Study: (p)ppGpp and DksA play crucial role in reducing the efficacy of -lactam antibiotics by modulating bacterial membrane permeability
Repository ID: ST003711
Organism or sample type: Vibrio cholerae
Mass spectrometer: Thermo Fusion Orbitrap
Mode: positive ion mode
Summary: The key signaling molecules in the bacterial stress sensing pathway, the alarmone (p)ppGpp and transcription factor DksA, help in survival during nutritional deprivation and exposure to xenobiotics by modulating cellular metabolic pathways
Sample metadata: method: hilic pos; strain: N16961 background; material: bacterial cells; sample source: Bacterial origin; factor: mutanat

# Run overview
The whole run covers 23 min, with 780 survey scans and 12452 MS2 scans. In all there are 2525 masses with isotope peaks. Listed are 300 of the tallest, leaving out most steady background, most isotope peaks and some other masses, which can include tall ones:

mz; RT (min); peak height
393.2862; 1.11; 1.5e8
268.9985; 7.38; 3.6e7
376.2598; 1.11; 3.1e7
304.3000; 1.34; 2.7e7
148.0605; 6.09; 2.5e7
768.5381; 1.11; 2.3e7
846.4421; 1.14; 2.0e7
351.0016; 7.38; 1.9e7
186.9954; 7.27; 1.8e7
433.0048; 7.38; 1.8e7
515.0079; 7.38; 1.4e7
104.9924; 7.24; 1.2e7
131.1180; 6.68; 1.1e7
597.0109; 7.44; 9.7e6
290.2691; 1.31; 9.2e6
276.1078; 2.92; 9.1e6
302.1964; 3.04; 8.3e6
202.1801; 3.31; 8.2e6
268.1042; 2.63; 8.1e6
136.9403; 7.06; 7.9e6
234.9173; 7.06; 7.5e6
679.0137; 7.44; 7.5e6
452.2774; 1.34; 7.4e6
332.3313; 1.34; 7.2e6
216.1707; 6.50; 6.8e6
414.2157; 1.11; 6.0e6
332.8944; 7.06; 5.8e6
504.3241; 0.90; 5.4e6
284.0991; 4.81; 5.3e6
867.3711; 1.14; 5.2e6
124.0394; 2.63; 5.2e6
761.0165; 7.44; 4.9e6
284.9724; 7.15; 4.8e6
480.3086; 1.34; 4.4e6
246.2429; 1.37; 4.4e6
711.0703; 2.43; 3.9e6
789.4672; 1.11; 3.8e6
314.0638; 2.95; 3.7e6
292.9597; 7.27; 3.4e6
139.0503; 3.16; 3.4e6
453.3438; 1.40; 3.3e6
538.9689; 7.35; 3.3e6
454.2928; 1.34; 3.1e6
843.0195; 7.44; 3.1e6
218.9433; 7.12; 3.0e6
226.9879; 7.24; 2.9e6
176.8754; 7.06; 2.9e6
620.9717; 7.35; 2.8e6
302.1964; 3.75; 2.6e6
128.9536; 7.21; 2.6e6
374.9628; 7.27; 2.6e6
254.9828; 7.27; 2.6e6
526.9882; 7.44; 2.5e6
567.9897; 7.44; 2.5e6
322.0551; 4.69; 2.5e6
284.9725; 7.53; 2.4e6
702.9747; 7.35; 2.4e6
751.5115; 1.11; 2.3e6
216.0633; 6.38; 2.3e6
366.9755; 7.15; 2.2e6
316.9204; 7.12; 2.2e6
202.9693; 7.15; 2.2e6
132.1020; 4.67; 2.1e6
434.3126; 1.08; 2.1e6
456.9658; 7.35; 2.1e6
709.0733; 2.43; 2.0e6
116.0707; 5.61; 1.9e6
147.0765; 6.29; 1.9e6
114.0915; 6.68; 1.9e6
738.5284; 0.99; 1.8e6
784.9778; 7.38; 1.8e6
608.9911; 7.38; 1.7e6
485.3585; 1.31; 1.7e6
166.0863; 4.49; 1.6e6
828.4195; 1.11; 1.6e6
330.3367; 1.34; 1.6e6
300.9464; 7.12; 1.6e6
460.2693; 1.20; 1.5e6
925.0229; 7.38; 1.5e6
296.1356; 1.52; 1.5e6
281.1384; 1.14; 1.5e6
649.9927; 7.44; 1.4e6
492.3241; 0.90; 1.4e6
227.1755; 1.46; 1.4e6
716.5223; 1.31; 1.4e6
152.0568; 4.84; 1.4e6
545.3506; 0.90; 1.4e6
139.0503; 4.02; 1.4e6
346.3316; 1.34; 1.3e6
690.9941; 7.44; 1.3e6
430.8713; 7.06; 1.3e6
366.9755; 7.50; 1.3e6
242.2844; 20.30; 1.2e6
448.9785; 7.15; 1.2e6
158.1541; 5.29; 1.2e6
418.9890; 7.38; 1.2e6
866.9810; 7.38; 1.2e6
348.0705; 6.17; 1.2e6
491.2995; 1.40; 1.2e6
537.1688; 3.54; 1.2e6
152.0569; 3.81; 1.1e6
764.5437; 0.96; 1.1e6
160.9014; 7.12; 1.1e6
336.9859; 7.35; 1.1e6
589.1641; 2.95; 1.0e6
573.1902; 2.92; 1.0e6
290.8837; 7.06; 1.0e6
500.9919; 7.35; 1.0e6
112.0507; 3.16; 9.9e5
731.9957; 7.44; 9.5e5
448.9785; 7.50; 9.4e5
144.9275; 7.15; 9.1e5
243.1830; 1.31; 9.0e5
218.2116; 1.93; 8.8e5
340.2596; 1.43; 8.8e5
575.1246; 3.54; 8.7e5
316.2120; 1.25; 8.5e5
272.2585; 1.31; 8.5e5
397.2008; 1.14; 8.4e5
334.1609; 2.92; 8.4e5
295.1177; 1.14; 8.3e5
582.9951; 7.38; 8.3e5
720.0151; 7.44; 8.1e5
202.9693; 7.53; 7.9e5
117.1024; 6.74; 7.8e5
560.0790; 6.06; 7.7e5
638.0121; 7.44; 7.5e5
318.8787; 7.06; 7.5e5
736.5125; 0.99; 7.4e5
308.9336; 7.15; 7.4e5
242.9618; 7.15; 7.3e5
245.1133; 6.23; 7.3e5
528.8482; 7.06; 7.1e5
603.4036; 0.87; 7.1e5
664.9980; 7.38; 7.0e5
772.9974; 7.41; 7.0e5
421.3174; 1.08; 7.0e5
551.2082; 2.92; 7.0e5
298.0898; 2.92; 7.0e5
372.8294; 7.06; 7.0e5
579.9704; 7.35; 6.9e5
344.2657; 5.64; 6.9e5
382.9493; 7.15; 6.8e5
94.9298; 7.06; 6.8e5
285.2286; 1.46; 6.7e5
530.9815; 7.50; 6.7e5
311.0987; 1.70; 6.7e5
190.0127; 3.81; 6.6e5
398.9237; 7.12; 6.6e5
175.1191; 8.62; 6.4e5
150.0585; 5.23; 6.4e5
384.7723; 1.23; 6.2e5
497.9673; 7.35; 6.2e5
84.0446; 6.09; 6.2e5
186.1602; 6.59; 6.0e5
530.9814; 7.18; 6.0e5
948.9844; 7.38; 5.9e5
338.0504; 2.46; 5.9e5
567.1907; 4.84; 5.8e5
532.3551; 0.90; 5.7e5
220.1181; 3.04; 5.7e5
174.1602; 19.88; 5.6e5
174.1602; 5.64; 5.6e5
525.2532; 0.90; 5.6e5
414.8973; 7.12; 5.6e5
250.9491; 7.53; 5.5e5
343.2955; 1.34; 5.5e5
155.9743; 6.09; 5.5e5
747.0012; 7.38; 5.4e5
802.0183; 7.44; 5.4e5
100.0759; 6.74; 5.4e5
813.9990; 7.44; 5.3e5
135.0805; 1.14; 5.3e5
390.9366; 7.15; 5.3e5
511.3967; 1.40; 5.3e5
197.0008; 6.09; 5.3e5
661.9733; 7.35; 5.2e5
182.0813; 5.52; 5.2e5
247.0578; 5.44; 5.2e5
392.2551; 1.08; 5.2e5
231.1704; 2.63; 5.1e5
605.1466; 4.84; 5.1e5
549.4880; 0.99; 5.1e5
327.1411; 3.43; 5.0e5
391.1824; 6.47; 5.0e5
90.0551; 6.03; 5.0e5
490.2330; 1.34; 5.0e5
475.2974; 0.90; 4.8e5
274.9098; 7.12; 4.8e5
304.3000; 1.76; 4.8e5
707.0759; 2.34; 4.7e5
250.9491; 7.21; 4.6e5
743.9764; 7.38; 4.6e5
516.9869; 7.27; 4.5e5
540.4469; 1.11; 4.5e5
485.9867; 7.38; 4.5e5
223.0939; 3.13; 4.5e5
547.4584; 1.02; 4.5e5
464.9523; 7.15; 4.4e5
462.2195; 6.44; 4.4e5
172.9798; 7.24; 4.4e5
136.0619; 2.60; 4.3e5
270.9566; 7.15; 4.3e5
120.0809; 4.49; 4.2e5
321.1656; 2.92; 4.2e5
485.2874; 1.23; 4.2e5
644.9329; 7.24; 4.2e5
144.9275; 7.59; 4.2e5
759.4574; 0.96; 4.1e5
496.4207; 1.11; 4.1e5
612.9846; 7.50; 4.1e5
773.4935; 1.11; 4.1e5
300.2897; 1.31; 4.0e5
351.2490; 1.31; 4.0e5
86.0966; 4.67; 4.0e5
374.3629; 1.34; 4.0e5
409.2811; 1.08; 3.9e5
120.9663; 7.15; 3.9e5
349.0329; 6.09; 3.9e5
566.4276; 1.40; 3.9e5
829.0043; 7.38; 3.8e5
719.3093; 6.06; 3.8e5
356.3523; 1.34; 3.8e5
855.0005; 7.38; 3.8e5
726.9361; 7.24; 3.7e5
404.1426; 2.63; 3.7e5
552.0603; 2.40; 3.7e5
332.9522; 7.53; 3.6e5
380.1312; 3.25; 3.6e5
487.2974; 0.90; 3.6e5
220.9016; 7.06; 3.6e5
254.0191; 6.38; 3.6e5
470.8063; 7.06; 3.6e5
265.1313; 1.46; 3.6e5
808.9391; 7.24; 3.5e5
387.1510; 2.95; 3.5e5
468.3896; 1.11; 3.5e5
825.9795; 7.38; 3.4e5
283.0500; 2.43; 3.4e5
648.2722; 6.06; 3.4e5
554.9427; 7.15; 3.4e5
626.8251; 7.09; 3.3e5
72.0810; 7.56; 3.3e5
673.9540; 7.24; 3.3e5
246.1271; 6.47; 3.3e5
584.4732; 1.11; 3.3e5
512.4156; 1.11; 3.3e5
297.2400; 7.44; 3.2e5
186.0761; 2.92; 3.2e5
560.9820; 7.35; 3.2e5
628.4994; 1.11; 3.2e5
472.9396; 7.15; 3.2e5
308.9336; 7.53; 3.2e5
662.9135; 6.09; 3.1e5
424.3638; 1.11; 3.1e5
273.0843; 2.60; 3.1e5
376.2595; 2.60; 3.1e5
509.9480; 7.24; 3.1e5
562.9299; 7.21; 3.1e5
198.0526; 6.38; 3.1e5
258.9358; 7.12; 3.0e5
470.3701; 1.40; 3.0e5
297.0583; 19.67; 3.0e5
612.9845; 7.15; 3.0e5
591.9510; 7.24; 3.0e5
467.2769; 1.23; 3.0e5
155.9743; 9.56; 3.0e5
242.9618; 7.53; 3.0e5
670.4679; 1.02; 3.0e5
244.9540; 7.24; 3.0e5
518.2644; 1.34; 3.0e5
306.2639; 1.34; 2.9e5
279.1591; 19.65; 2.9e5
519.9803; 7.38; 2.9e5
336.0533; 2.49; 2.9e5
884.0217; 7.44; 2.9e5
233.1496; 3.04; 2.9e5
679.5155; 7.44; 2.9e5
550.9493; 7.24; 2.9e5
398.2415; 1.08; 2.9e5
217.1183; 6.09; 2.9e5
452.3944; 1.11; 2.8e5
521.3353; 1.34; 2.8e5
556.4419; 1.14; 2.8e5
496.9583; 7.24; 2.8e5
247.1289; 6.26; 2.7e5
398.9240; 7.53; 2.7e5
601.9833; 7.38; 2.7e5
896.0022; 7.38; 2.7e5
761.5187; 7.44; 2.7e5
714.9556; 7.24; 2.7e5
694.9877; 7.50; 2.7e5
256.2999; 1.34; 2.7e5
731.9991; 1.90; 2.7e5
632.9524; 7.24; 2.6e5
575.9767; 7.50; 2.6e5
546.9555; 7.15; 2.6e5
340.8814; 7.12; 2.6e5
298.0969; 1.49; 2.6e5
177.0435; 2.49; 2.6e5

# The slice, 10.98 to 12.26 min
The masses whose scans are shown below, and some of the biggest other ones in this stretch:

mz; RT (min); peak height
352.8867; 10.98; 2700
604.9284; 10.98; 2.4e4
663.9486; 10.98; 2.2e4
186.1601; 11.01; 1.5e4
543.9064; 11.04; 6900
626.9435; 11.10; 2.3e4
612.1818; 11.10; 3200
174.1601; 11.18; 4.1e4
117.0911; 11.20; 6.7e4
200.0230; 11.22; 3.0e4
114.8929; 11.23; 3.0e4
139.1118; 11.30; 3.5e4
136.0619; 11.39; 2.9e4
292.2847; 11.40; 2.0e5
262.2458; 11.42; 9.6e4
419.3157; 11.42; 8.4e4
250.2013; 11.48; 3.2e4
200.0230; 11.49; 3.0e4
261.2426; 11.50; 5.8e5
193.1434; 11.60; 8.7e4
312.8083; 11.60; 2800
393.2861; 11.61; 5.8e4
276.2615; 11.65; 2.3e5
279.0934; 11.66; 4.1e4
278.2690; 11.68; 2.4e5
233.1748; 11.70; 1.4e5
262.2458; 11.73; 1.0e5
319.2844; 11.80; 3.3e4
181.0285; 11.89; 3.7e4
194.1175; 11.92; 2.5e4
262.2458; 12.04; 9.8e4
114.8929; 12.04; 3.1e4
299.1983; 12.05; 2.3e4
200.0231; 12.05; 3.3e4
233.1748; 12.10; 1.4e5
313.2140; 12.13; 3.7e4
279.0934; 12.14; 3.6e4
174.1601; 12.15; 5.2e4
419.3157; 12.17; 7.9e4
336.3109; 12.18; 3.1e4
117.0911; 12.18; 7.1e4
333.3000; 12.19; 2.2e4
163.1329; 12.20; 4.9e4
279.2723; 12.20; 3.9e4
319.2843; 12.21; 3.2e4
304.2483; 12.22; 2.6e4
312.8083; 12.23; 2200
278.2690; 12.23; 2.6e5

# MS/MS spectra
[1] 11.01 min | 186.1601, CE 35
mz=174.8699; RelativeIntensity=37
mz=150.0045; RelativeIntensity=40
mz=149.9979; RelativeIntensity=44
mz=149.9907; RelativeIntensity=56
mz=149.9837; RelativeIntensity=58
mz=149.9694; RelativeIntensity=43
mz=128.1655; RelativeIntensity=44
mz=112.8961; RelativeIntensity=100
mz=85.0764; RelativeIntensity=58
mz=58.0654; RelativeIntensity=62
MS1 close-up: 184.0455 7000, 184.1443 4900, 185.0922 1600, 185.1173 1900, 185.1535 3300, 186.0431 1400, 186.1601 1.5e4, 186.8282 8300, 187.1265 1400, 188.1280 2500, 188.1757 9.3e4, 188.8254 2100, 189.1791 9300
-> Ion formula C9H20N3O+; adduct and structure open. A better scan would help confirm this. Much of the strong signal is not assigned to this ion.

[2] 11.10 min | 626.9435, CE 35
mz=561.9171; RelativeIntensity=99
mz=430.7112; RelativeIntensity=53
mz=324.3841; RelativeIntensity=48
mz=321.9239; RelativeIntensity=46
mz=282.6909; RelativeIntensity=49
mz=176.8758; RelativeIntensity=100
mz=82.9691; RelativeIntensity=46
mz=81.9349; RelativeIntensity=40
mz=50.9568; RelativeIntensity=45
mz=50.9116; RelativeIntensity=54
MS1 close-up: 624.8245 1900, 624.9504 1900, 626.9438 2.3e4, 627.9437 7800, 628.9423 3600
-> Likely inorganic or metal-containing ion. Confidence 0.65.

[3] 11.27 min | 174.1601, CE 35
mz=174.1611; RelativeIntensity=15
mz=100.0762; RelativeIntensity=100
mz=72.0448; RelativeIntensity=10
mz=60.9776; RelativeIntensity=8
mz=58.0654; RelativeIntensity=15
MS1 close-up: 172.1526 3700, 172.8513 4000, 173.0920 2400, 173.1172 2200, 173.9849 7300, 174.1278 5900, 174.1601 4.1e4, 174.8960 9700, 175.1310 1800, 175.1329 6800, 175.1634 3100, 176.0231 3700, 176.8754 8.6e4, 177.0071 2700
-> Ion C8H20N3O+, likely [M+H]+ of C8H19N3O; structure open. Confidence 0.76. Likely class: Carboxylic acids and derivatives.
Annotated peaks: m/z 174.1611 precursor; m/z 100.0762 C5H10NO+; m/z 72.0448 C3H6NO+; m/z 58.0654 C3H8N+

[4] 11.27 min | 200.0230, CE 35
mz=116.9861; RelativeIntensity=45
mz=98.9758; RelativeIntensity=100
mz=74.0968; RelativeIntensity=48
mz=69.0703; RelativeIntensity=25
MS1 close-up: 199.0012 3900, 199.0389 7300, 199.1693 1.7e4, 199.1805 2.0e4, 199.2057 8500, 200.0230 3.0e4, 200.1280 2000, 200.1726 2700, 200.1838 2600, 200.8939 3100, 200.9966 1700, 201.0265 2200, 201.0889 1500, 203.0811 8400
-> Likely inorganic or metal-containing ion. Confidence 0.80.

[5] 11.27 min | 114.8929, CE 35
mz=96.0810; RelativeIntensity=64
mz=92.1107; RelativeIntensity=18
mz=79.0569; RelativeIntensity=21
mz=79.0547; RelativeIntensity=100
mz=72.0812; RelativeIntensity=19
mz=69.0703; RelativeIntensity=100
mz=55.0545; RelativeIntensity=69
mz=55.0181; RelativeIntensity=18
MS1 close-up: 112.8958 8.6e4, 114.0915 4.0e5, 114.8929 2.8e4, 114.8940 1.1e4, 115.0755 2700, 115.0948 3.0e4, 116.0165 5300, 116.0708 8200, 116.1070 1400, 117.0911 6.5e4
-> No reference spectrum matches. No formula scored well. The spectrum may be mixed.

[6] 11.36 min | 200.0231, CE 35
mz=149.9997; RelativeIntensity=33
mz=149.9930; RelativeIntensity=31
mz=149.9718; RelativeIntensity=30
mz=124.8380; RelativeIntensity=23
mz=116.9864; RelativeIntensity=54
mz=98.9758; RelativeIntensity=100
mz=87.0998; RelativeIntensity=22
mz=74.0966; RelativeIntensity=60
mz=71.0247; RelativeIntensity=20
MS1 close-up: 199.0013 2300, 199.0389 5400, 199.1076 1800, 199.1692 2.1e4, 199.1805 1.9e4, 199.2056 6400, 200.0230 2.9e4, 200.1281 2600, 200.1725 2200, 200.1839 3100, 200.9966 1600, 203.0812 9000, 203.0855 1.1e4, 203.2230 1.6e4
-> Likely inorganic or metal-containing ion. A better scan would help confirm this. Confidence 0.78.

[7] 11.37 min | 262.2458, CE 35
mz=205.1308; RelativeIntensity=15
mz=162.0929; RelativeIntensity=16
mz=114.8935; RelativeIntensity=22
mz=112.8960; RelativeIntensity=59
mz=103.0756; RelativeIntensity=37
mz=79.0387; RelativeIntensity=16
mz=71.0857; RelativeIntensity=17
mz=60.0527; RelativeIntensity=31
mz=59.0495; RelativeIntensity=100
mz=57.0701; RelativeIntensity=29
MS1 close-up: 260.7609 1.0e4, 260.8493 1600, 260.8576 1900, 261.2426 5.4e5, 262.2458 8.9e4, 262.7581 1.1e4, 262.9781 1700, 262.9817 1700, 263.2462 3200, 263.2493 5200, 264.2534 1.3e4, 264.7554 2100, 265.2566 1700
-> Ion C15H33O3+, likely [M+H]+ of C15H32O3; structure open. Confidence 0.90. Likely class: Organooxygen compounds. What was isolated is the M+1 isotope of that ion.

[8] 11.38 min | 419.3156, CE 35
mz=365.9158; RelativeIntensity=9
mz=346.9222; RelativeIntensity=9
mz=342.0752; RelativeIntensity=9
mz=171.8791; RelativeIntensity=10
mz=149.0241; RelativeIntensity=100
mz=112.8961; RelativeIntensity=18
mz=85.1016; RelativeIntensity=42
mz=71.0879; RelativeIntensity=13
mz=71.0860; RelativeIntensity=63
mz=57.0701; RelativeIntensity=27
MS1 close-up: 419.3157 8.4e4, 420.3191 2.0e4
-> Ion C26H43O4+, likely [M+H]+ of C26H42O4; structure open. Confidence 0.93. Likely class: Benzene and substituted derivatives. A better scan would help confirm this.
Annotated peaks: m/z 149.0241 C8H5O3+; m/z 85.1016 C6H13+; m/z 71.0860 C5H11+; m/z 57.0701 C4H9+

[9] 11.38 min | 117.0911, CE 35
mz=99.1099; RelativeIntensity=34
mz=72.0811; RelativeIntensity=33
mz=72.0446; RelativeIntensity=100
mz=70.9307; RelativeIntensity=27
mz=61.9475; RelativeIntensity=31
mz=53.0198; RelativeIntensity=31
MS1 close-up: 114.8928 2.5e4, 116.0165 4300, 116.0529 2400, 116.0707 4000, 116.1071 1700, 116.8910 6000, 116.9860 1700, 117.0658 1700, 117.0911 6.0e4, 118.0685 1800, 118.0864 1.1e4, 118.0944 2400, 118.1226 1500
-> Ion formula C6H13O2+; adduct and structure open. A better scan would help confirm this. Much of the strong signal is not assigned to this ion.

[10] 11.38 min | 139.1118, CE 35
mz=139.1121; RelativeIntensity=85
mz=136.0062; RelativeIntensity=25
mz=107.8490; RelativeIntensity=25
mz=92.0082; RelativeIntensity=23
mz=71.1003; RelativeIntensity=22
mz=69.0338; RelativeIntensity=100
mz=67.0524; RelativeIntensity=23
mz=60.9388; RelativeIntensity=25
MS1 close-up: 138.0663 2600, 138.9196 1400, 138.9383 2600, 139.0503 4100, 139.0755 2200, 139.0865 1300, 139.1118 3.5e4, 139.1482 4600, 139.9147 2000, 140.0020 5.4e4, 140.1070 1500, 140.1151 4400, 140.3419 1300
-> [M+H]+ of C9H14O; best candidate, uncertain: Isophorone, CC1=CC(=O)CC(C)(C)C1.

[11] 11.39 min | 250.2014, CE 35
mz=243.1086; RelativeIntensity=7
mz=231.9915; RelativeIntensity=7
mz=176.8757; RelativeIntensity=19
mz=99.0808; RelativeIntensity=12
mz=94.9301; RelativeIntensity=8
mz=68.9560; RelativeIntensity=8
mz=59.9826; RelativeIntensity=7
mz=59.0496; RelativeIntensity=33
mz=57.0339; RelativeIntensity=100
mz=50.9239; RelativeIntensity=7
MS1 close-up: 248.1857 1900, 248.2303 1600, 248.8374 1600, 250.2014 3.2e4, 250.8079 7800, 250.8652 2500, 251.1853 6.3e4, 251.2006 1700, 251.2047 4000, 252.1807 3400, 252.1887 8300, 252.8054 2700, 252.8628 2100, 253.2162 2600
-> Ion formula probably C12H28NO4+. Another ion of the same compound would help confirm this. Confidence 0.86.
Annotated peaks: m/z 99.0808 C6H11O+; m/z 59.0496 C3H7O+; m/z 57.0339 C3H5O+

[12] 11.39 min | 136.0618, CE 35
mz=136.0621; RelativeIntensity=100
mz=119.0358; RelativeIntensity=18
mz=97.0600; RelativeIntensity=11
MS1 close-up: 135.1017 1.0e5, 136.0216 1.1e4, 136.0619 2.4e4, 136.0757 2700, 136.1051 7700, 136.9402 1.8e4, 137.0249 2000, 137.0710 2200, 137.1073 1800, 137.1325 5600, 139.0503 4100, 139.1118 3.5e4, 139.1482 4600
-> Ion formula C5H6N5+; adduct and structure open. A better scan would help confirm this. Confidence 0.98.
Annotated peaks: m/z 136.0621 precursor; m/z 119.0358 C5H3N4+

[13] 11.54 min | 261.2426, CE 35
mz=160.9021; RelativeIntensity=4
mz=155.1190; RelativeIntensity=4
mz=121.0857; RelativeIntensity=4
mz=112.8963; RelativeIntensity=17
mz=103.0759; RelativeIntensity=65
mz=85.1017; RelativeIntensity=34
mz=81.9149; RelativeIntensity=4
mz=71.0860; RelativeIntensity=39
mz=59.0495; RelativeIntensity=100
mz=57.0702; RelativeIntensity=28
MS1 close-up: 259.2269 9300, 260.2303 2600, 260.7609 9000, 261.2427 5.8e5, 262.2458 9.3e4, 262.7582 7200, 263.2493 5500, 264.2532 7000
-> Ion C15H33O3+, likely [M+H]+ of C15H32O3; structure open. Confidence 0.97. Likely class: Organooxygen compounds.
Candidates for C15H32O3 [M+H]+, with the chance of each: 1-[2-(2-methoxyethoxy)ethoxy]decane, CCCCCCCCCCOCCOCCOC (0.45); none of these (0.55)
Annotated peaks: m/z 121.0857 C5H13O3+; m/z 103.0759 C5H11O2+; m/z 85.1017 C6H13+; m/z 71.0860 C5H11+; m/z 59.0495 C3H7O+; m/z 57.0702 C4H9+

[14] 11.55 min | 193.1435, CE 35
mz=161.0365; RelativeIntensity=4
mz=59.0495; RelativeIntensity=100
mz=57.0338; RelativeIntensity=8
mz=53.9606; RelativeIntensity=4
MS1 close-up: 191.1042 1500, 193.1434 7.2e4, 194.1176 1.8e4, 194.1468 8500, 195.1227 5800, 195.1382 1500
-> Ion C9H21O4+, likely [M+H]+ of C9H20O4; structure open. Confidence 0.97. Likely class: Organooxygen compounds.
Candidates for C9H20O4 [M+H]+, with the chance of each: 2-[2-(2-hydroxypropoxy)propoxy]propan-1-ol, CC(O)COC(C)COC(C)CO (0.14); 3-[3-(3-hydroxypropoxy)propoxy]propan-1-ol, OCCCOCCCOCCCO (0.07); 1-[2-(2-hydroxypropoxy)propoxy]propan-2-ol, CC(O)COCC(C)OCC(C)O (0.04); none of these (0.75)
Annotated peaks: m/z 59.0495 C3H7O+; m/z 57.0338 C3H5O+

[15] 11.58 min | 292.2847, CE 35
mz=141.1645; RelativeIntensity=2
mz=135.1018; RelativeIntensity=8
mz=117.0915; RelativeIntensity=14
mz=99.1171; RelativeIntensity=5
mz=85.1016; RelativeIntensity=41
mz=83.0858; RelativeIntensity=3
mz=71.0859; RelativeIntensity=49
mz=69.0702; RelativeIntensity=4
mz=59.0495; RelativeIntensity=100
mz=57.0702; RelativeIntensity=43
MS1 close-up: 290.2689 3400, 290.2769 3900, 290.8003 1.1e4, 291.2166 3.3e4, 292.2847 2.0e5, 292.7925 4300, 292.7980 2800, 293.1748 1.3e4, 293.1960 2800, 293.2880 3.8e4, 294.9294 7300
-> Ion C16H38NO3+, likely [M+NH4]+ of C16H34O3; structure open. Confidence 0.95.
Annotated peaks: m/z 135.1018 C6H15O3+; m/z 117.0915 C6H13O2+; m/z 99.1171 C7H15+; m/z 85.1016 C6H13+; m/z 71.0859 C5H11+; m/z 59.0495 C3H7O+; m/z 57.0702 C4H9+

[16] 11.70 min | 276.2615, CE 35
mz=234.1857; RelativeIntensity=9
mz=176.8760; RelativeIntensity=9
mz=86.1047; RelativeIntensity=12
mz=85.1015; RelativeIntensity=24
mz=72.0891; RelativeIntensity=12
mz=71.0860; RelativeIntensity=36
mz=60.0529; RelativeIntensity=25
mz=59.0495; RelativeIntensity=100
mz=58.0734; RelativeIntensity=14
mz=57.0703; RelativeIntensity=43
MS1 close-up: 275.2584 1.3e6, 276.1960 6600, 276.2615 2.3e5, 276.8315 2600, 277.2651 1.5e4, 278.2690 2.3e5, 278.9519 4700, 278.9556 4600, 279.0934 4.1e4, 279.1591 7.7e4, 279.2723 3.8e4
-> Ion C16H35O3+, likely [M+H]+ of C16H34O3; structure open. What was isolated is the M+1 isotope of that ion. Confidence 0.92.

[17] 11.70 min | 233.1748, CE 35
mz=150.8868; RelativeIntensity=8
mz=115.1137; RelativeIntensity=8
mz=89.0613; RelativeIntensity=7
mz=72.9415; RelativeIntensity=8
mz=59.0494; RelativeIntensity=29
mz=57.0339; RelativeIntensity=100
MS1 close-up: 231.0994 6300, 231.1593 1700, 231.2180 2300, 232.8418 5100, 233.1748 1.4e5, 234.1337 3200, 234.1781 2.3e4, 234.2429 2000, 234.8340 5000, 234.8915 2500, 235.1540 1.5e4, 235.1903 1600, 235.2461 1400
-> Ion formula probably C12H25O4+. Confidence 0.77.
Candidates for C12H24O4 [M+H]+, with the chance of each: 2-[2-(1-pentoxyethoxy)ethoxymethyl]oxirane, CCCCCOC(C)OCCOCC1CO1 (0.12); 3-[6-(oxiran-2-ylmethoxy)hexoxy]propan-1-ol, OCCCOCCCCCCOCC1CO1 (0.04); 3-[3-(3-prop-2-enoxypropoxy)propoxy]propan-1-ol, C=CCOCCCOCCCOCCCO (0.03); none of these (0.81)
Annotated peaks: m/z 59.0494 C3H7O+; m/z 57.0339 C3H5O+

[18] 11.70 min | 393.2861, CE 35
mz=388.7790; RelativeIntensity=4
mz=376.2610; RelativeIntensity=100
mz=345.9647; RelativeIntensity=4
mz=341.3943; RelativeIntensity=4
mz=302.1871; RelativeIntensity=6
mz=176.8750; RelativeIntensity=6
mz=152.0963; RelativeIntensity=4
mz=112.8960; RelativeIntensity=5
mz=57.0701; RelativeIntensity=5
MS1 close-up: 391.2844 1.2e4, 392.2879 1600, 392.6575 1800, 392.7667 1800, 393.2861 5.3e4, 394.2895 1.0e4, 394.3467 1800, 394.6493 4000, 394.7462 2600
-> Ion formula probably C21H37N4O3+. A better scan would help confirm this. Confidence 0.87.
Annotated peaks: m/z 376.2610 C21H34N3O3+; m/z 57.0701 C4H9+

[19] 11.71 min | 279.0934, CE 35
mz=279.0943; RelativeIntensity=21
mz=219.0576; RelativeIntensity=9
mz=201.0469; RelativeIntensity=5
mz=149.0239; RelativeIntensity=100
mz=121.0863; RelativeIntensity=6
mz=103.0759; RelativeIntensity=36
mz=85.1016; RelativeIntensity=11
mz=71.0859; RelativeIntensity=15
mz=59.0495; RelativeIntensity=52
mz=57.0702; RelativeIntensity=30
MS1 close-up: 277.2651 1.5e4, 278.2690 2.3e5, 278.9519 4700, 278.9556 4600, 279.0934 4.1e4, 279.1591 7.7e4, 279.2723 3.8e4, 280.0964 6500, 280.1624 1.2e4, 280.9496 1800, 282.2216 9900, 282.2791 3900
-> Ion formula probably C18H16OP+. Much of the strong signal is not assigned to this ion. The spectrum may be mixed.

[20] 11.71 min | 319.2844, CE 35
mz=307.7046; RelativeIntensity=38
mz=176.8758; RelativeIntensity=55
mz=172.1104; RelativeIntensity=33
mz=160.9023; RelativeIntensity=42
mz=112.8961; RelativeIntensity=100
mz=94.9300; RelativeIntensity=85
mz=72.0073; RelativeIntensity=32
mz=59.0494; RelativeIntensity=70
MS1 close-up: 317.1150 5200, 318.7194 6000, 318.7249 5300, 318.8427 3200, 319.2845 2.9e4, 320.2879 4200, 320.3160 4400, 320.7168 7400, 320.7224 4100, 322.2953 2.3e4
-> Ion formula probably C18H39O4+. Another ion of the same compound would help confirm this. Much of the strong signal is not assigned to this ion.

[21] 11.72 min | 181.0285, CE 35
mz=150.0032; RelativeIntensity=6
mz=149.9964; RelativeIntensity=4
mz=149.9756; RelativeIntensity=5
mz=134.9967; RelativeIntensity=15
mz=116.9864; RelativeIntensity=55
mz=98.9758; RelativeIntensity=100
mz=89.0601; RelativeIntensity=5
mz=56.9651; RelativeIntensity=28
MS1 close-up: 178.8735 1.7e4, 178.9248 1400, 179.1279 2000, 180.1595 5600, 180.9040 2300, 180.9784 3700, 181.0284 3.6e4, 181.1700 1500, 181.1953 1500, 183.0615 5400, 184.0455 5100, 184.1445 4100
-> Likely inorganic or metal-containing ion. Confidence 0.80.

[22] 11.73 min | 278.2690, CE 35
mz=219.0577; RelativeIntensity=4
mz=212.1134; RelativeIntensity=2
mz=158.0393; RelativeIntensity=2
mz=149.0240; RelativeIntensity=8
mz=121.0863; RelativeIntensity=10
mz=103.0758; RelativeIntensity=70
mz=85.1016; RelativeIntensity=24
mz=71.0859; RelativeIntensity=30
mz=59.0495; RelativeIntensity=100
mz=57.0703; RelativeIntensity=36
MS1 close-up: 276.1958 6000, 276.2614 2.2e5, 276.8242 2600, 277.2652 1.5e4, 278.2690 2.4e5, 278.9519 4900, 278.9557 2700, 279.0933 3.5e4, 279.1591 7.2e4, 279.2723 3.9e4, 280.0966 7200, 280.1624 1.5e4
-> [M+NH4]+ of C15H32O3; a weak lead is 1-[2-(2-methoxyethoxy)ethoxy]decane, CCCCCCCCCCOCCOCCOC or something close to it. Confidence 0.52. Likely class: Organooxygen compounds.
Annotated peaks: m/z 121.0863 C5H13O3+; m/z 103.0758 C5H11O2+; m/z 85.1016 C6H13+; m/z 71.0859 C5H11+; m/z 59.0495 C3H7O+; m/z 57.0703 C4H9+

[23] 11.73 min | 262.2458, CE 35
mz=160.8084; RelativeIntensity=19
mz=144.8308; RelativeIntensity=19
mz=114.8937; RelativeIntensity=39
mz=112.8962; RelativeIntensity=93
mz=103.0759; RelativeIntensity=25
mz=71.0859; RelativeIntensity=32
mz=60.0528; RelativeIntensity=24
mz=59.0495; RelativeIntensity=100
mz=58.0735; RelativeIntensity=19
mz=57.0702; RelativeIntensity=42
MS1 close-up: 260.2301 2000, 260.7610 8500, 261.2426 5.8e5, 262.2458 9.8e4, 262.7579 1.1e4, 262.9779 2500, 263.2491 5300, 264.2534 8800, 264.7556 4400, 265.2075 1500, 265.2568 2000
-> Ion formula C15H33O3+; adduct and structure open. What was isolated is the M+1 isotope of that ion.

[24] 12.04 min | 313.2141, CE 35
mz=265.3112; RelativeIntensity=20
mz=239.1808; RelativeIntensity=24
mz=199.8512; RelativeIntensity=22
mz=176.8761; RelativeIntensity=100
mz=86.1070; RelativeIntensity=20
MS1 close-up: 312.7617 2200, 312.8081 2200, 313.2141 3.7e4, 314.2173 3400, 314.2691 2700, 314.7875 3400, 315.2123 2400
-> Ion formula C16H34KO3+; adduct and structure open. Another ion of the same compound would help confirm this. Much of the strong signal is not assigned to this ion.

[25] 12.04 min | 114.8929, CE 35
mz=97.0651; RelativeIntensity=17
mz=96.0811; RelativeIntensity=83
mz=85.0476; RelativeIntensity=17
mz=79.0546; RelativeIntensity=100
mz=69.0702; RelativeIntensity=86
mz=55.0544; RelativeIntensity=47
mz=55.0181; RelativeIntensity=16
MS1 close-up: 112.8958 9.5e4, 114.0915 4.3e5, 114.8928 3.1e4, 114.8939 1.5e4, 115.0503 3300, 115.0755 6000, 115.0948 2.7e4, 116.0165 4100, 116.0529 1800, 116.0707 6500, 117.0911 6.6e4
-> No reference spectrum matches. No formula scored well. The spectrum may be mixed.

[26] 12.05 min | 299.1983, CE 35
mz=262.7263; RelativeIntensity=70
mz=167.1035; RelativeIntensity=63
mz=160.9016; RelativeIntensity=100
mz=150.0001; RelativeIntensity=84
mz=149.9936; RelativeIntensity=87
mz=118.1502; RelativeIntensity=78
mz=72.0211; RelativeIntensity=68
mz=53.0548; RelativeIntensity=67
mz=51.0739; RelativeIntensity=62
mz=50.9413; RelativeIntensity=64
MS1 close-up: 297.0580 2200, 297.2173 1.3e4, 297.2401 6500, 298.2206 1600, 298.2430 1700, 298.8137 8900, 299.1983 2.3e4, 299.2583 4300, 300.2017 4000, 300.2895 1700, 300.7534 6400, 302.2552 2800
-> Ion formula C15H32KO3+; adduct and structure open. Another ion of the same compound would help confirm this. Much of the strong signal is not assigned to this ion.

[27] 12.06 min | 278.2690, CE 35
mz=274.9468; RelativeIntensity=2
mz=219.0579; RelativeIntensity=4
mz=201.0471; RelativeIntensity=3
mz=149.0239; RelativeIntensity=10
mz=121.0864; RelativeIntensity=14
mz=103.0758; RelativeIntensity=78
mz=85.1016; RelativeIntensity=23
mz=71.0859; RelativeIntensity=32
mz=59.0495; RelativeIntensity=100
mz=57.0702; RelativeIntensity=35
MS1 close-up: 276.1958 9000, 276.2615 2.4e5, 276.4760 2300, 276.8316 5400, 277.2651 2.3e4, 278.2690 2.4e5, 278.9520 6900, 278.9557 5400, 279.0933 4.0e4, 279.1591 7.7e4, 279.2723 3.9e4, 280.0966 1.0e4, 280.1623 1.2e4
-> [M+NH4]+ of C15H32O3; a weak lead is 1-[2-(2-methoxyethoxy)ethoxy]decane, CCCCCCCCCCOCCOCCOC or something close to it. Confidence 0.52. Likely class: Organooxygen compounds.
Annotated peaks: m/z 121.0864 C5H13O3+; m/z 103.0758 C5H11O2+; m/z 85.1016 C6H13+; m/z 71.0859 C5H11+; m/z 59.0495 C3H7O+; m/z 57.0702 C4H9+

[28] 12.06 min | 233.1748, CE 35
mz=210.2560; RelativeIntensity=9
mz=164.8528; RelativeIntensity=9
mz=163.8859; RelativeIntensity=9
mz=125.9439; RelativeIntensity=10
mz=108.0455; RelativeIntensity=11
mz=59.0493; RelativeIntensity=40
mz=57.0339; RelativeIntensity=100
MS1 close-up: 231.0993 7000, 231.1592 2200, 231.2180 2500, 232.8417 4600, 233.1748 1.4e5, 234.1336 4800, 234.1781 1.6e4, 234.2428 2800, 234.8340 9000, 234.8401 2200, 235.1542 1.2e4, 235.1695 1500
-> Ion formula probably C12H25O4+. Confidence 0.88.
Candidates, with the chance of each: Tetrapropylene glycol, CC(O)COC(C)COC(C)COC(C)CO as [M+H-H2O]+ (0.04); 3-[3-(3-prop-2-enoxypropoxy)propoxy]propan-1-ol, C=CCOCCCOCCCOCCCO as [M+H]+ (0.04); CC=COC(C)COCC(C)OCC(C)O as [M+H]+ (in silico) (0.03); none of these (0.89)
Annotated peaks: m/z 59.0493 C3H7O+; m/z 57.0339 C3H5O+

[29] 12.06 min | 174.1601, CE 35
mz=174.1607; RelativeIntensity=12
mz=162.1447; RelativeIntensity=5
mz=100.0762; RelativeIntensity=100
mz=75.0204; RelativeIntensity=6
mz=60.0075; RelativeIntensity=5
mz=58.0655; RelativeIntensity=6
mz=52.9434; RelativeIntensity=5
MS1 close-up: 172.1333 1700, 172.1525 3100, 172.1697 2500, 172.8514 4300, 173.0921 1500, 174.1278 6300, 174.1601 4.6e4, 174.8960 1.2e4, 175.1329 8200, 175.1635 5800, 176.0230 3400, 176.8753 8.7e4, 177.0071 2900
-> Ion formula probably C8H20N3O+. Confidence 0.77. Likely class: Carboxylic acids and derivatives.
Candidates for C8H19N3O [M+H]+, with the chance of each: N-[3-(3-aminopropylamino)propyl]acetamide, CC(=O)NCCCNCCCN (0.46); none of these (0.54)
Annotated peaks: m/z 174.1607 precursor; m/z 100.0762 C5H10NO+; m/z 58.0655 C3H8N+

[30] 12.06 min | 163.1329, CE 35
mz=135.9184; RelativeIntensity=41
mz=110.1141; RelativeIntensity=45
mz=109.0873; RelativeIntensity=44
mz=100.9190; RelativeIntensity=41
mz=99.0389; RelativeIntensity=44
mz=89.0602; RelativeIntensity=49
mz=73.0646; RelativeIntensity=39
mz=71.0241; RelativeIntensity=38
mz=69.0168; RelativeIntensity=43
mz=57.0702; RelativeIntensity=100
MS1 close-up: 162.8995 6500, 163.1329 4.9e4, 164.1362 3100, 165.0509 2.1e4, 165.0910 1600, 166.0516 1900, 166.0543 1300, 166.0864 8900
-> Ion C8H19O3+, likely [M+H]+ of C8H18O3; structure open. Much of the strong signal is not assigned to this ion.

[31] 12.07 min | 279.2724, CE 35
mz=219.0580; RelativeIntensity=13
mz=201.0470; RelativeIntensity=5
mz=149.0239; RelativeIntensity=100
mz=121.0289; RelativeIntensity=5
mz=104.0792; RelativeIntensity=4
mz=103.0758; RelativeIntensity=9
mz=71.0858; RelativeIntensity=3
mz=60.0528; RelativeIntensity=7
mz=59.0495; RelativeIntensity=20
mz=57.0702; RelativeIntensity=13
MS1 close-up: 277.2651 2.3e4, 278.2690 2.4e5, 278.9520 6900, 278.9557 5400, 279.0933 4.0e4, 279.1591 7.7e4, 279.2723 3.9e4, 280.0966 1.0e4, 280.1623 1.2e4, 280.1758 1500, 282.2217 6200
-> Ion formula C15H36NO3+; adduct and structure open. What was isolated is the M+1 isotope of that ion. The spectrum may be mixed.

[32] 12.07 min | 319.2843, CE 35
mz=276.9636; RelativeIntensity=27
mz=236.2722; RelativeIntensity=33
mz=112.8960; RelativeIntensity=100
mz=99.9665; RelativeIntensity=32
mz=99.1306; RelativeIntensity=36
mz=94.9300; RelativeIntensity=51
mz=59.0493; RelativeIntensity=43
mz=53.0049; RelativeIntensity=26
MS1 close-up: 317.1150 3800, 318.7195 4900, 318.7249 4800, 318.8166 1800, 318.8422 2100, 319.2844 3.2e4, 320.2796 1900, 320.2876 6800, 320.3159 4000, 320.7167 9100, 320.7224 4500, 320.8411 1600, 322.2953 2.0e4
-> Ion formula probably C18H39O4+. Another ion of the same compound would help confirm this. Much of the strong signal is not assigned to this ion.

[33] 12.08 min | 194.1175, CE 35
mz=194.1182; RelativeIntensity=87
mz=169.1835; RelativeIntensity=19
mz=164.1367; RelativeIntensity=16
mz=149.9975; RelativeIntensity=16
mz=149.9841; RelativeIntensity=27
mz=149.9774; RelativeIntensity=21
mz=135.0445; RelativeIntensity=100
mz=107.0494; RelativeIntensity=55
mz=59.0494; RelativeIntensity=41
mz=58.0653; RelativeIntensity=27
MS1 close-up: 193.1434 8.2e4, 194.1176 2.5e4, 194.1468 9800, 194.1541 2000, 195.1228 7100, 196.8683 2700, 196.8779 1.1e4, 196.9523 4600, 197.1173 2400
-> Ion formula C11H16NO2+; adduct and structure open. A better scan would help confirm this. Confidence 0.98.
Candidates for C11H16NO2 [M]+, with the chance of each: (4-carboxyphenyl)methyl-trimethylazanium, C[N+](C)(C)Cc1ccc(C(=O)O)cc1 (0.35); none of these (0.65)
Annotated peaks: m/z 194.1182 precursor; m/z 135.0445 C8H7O2+; m/z 107.0494 C7H7O+; m/z 59.0494 C3H7O+; m/z 58.0653 C3H8N+

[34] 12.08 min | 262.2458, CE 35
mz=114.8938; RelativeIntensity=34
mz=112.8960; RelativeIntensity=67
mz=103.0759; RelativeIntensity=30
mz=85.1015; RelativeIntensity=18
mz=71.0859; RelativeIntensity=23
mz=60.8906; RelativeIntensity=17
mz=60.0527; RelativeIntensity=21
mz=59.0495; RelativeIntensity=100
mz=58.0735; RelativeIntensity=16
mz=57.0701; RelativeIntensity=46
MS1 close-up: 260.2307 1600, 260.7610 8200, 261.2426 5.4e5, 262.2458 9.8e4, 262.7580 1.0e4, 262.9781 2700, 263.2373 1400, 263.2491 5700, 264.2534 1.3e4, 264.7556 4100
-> Ion C15H33O3+, likely [M+H]+ of C15H32O3; structure open. Confidence 0.90. Likely class: Organooxygen compounds. What was isolated is the M+1 isotope of that ion.

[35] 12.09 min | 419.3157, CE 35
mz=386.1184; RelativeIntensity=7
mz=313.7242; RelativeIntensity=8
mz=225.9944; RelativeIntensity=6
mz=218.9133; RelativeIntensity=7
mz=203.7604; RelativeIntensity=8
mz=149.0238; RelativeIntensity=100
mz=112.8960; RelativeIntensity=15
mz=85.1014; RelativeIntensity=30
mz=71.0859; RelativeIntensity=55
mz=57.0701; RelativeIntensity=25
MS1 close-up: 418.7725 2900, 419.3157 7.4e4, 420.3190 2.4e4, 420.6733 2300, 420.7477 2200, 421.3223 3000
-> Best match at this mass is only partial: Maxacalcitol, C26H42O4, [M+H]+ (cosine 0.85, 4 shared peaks). Tentative formulas, best first: C26H43O4+, score 0.78. Assuming C26H43O4+: assigned ions: 149.0238 C8H5O3+, 85.1014 C6H13+, 71.0859 C5H11+, 57.0701 C4H9+.

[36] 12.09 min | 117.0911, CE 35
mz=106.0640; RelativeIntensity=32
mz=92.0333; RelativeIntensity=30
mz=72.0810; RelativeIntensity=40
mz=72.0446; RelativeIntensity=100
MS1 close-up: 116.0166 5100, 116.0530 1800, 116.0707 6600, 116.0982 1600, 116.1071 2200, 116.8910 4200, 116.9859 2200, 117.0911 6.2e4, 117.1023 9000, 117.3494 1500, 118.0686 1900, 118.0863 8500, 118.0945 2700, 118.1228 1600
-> Ion C6H13O2+, likely [M+H]+ of C6H12O2; structure open. Much of the strong signal is not assigned to this ion.

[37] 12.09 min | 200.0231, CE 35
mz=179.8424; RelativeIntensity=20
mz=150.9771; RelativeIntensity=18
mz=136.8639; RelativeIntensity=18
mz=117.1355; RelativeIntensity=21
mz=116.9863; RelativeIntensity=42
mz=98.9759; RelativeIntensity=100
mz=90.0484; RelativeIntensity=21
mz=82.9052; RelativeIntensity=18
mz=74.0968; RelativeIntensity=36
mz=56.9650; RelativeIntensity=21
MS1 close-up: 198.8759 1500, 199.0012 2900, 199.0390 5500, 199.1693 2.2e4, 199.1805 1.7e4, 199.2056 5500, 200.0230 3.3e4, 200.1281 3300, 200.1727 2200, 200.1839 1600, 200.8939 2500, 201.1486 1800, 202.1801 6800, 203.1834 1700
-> Likely inorganic or metal-containing ion. Confidence 0.80.

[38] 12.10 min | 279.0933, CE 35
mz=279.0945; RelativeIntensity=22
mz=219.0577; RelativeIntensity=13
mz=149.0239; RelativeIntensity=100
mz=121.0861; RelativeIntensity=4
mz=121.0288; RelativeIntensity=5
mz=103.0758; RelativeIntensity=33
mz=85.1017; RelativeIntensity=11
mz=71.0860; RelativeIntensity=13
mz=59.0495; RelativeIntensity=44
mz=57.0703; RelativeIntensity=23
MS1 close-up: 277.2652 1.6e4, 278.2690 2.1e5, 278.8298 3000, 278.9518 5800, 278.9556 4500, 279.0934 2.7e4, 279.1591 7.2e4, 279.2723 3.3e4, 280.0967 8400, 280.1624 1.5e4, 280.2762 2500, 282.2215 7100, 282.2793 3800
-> Ion formula probably C18H16OP+. Much of the strong signal is not assigned to this ion. The spectrum may be mixed.

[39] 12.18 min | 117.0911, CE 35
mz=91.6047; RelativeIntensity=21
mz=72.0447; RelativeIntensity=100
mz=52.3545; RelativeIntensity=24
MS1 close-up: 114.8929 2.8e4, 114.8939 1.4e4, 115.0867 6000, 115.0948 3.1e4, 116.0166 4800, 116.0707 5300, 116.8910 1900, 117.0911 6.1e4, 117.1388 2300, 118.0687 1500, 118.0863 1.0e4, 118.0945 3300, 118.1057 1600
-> Ion formula C6H13O2+; adduct and structure open. A better scan would help confirm this. Much of the strong signal is not assigned to this ion.

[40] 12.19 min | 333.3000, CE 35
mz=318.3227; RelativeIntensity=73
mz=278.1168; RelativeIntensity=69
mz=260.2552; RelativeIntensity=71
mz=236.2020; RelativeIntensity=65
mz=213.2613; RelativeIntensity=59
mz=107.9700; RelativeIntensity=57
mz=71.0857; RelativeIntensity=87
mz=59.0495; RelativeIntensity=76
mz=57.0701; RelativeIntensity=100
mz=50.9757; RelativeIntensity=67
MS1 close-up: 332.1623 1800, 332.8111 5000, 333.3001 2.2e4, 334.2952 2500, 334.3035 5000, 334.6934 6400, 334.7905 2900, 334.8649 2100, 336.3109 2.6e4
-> Ion formula probably C19H41O4+. Much of the strong signal is not assigned to this ion.

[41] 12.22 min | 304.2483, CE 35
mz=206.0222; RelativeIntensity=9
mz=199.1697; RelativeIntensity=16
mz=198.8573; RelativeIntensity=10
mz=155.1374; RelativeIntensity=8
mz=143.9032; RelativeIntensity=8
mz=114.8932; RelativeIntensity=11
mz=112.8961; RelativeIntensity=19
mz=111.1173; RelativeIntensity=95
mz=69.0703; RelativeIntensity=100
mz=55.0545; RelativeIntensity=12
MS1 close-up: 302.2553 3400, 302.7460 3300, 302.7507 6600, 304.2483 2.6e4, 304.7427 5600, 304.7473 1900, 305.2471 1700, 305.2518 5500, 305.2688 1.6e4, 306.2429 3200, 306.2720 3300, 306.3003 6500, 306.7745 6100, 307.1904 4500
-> [M+NH4]+ of C16H30O4, probably 2,2,4-Trimethyl-1,3-pentadienol diisobutyrate, CC(C)C(=O)OCC(C)(C)C(OC(=O)C(C)C)C(C)C. Confidence 0.90. Likely class: Carboxylic acids and derivatives.
Candidates for C16H30O4 [M+NH4]+, with the chance of each: 2,2,4-Trimethyl-1,3-pentadienol diisobutyrate, CC(C)C(=O)OCC(C)(C)C(OC(=O)C(C)C)C(C)C (0.90); none of these (0.10)
Annotated peaks: m/z 199.1697 C12H23O2+; m/z 111.1173 C8H15+; m/z 69.0703 C5H9+; m/z 55.0545 C4H7+

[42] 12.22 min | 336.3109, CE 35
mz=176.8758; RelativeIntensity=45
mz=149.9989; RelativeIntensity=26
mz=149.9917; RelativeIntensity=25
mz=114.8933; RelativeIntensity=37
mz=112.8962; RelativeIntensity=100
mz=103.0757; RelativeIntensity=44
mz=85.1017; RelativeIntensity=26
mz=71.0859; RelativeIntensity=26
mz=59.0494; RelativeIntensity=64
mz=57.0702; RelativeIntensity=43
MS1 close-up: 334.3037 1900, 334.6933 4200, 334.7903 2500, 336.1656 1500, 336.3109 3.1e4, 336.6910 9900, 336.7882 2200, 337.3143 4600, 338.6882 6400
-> Ion C18H42NO4+, likely [M+NH4]+ of C18H38O4; structure open. Much of the strong signal is not assigned to this ion.

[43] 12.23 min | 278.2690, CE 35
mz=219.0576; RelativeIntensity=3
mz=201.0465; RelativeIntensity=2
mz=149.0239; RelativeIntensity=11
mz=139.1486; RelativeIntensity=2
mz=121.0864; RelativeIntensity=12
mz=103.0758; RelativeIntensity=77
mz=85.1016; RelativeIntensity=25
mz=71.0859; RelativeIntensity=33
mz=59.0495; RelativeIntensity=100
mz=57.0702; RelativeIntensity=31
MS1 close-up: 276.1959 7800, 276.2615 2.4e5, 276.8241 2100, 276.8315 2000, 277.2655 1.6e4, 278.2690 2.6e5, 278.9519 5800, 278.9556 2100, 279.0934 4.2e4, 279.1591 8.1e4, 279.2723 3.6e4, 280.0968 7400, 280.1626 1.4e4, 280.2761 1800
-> [M+NH4]+ of C15H32O3; a weak lead is 1-[2-(2-methoxyethoxy)ethoxy]decane, CCCCCCCCCCOCCOCCOC or something close to it. Confidence 0.52. Likely class: Organooxygen compounds.
Annotated peaks: m/z 121.0864 C5H13O3+; m/z 103.0758 C5H11O2+; m/z 85.1016 C6H13+; m/z 71.0859 C5H11+; m/z 59.0495 C3H7O+; m/z 57.0702 C4H9+

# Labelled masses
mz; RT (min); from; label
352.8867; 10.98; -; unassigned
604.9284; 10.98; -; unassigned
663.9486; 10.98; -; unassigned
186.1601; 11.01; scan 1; probably C9H20N3O+ (the spectrum may be mixed)
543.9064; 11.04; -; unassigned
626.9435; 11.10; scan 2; probably an inorganic or metal-containing ion
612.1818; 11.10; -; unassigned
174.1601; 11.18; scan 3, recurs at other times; probably C8H19N3O [M+H]+ (perhaps background, or a peak's tail)
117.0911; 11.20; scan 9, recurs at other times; probably C6H13O2+ (the spectrum may be mixed) (perhaps background, or a peak's tail)
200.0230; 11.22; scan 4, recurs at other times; probably an inorganic or metal-containing ion (perhaps background, or a peak's tail)
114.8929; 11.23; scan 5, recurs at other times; unassigned (perhaps background, or a peak's tail)
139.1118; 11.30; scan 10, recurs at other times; tentatively Isophorone, C9H14O [M+H]+ (perhaps background, or a peak's tail)
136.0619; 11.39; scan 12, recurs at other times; probably C5H6N5+ (perhaps background, or a peak's tail)
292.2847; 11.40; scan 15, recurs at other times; probably C16H34O3 [M+NH4]+ (perhaps background, or a peak's tail)
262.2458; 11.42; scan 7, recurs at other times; perhaps an isotope peak of C15H33O3+ (perhaps background, or a peak's tail)
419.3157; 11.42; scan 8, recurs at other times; probably C26H42O4 [M+H]+ (perhaps background, or a peak's tail)
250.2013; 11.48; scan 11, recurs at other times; tentatively C12H28NO4+ (perhaps background, or a peak's tail)
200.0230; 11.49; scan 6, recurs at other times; probably an inorganic or metal-containing ion (perhaps background, or a peak's tail)
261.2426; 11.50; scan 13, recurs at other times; probably C15H32O3 [M+H]+ (perhaps background, or a peak's tail)
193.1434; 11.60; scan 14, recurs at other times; probably C9H20O4 [M+H]+ (perhaps background, or a peak's tail)
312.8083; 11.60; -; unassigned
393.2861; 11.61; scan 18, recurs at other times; tentatively C21H37N4O3+ (perhaps background, or a peak's tail)
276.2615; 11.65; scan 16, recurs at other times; perhaps an isotope peak of C16H35O3+ (perhaps background, or a peak's tail)
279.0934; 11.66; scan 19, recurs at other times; tentatively C18H16OP+ (the spectrum may be mixed) (perhaps background, or a peak's tail)
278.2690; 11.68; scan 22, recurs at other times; tentatively 1-[2-(2-methoxyethoxy)ethoxy]decane or an isomer, C15H32O3 [M+NH4]+, usually a lab contaminant (perhaps background, or a peak's tail)
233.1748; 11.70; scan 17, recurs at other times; tentatively C12H25O4+ (perhaps background, or a peak's tail)
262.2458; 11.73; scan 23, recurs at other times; perhaps an isotope peak of C15H33O3+ (perhaps background, or a peak's tail)
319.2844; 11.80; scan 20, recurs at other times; tentatively C18H39O4+ (the spectrum may be mixed) (perhaps background, or a peak's tail)
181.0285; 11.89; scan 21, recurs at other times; probably an inorganic or metal-containing ion (perhaps background, or a peak's tail)
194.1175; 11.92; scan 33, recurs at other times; probably C11H16NO2+ (perhaps background, or a peak's tail)
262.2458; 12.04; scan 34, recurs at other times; perhaps an isotope peak of C15H33O3+ (perhaps background, or a peak's tail)
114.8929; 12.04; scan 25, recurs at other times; unassigned (perhaps background, or a peak's tail)
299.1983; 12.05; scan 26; probably C15H32KO3+ (the spectrum may be mixed)
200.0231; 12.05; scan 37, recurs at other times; probably an inorganic or metal-containing ion (perhaps background, or a peak's tail)
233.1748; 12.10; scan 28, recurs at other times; tentatively C12H25O4+ (perhaps background, or a peak's tail)
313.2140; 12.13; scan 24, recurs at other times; probably C16H34KO3+ (the spectrum may be mixed) (perhaps background, or a peak's tail)
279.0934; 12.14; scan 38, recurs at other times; tentatively C18H16OP+ (the spectrum may be mixed) (perhaps background, or a peak's tail)
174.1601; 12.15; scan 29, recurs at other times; tentatively C8H20N3O+ (perhaps background, or a peak's tail)
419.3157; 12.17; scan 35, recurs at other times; unassigned (perhaps background, or a peak's tail)
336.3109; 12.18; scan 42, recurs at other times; probably C18H38O4 [M+NH4]+ (the spectrum may be mixed) (perhaps background, or a peak's tail)
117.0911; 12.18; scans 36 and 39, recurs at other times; probably C6H12O2 [M+H]+ (the spectrum may be mixed) (perhaps background, or a peak's tail)
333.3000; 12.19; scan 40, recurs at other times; tentatively C19H41O4+ (the spectrum may be mixed) (perhaps background, or a peak's tail)
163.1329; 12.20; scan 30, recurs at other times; probably C8H18O3 [M+H]+ (the spectrum may be mixed) (perhaps background, or a peak's tail)
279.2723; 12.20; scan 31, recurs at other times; perhaps an isotope peak of C15H36NO3+ (perhaps background, or a peak's tail)
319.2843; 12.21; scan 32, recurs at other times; tentatively C18H39O4+ (the spectrum may be mixed) (perhaps background, or a peak's tail)
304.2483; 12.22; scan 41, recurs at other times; likely 2,2,4-Trimethyl-1,3-pentadienol diisobutyrate, C16H30O4 [M+NH4]+, usually a lab contaminant (perhaps background, or a peak's tail)
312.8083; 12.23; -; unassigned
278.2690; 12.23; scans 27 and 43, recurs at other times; tentatively 1-[2-(2-methoxyethoxy)ethoxy]decane or an isomer, C15H32O3 [M+NH4]+, usually a lab contaminant (perhaps background, or a peak's tail)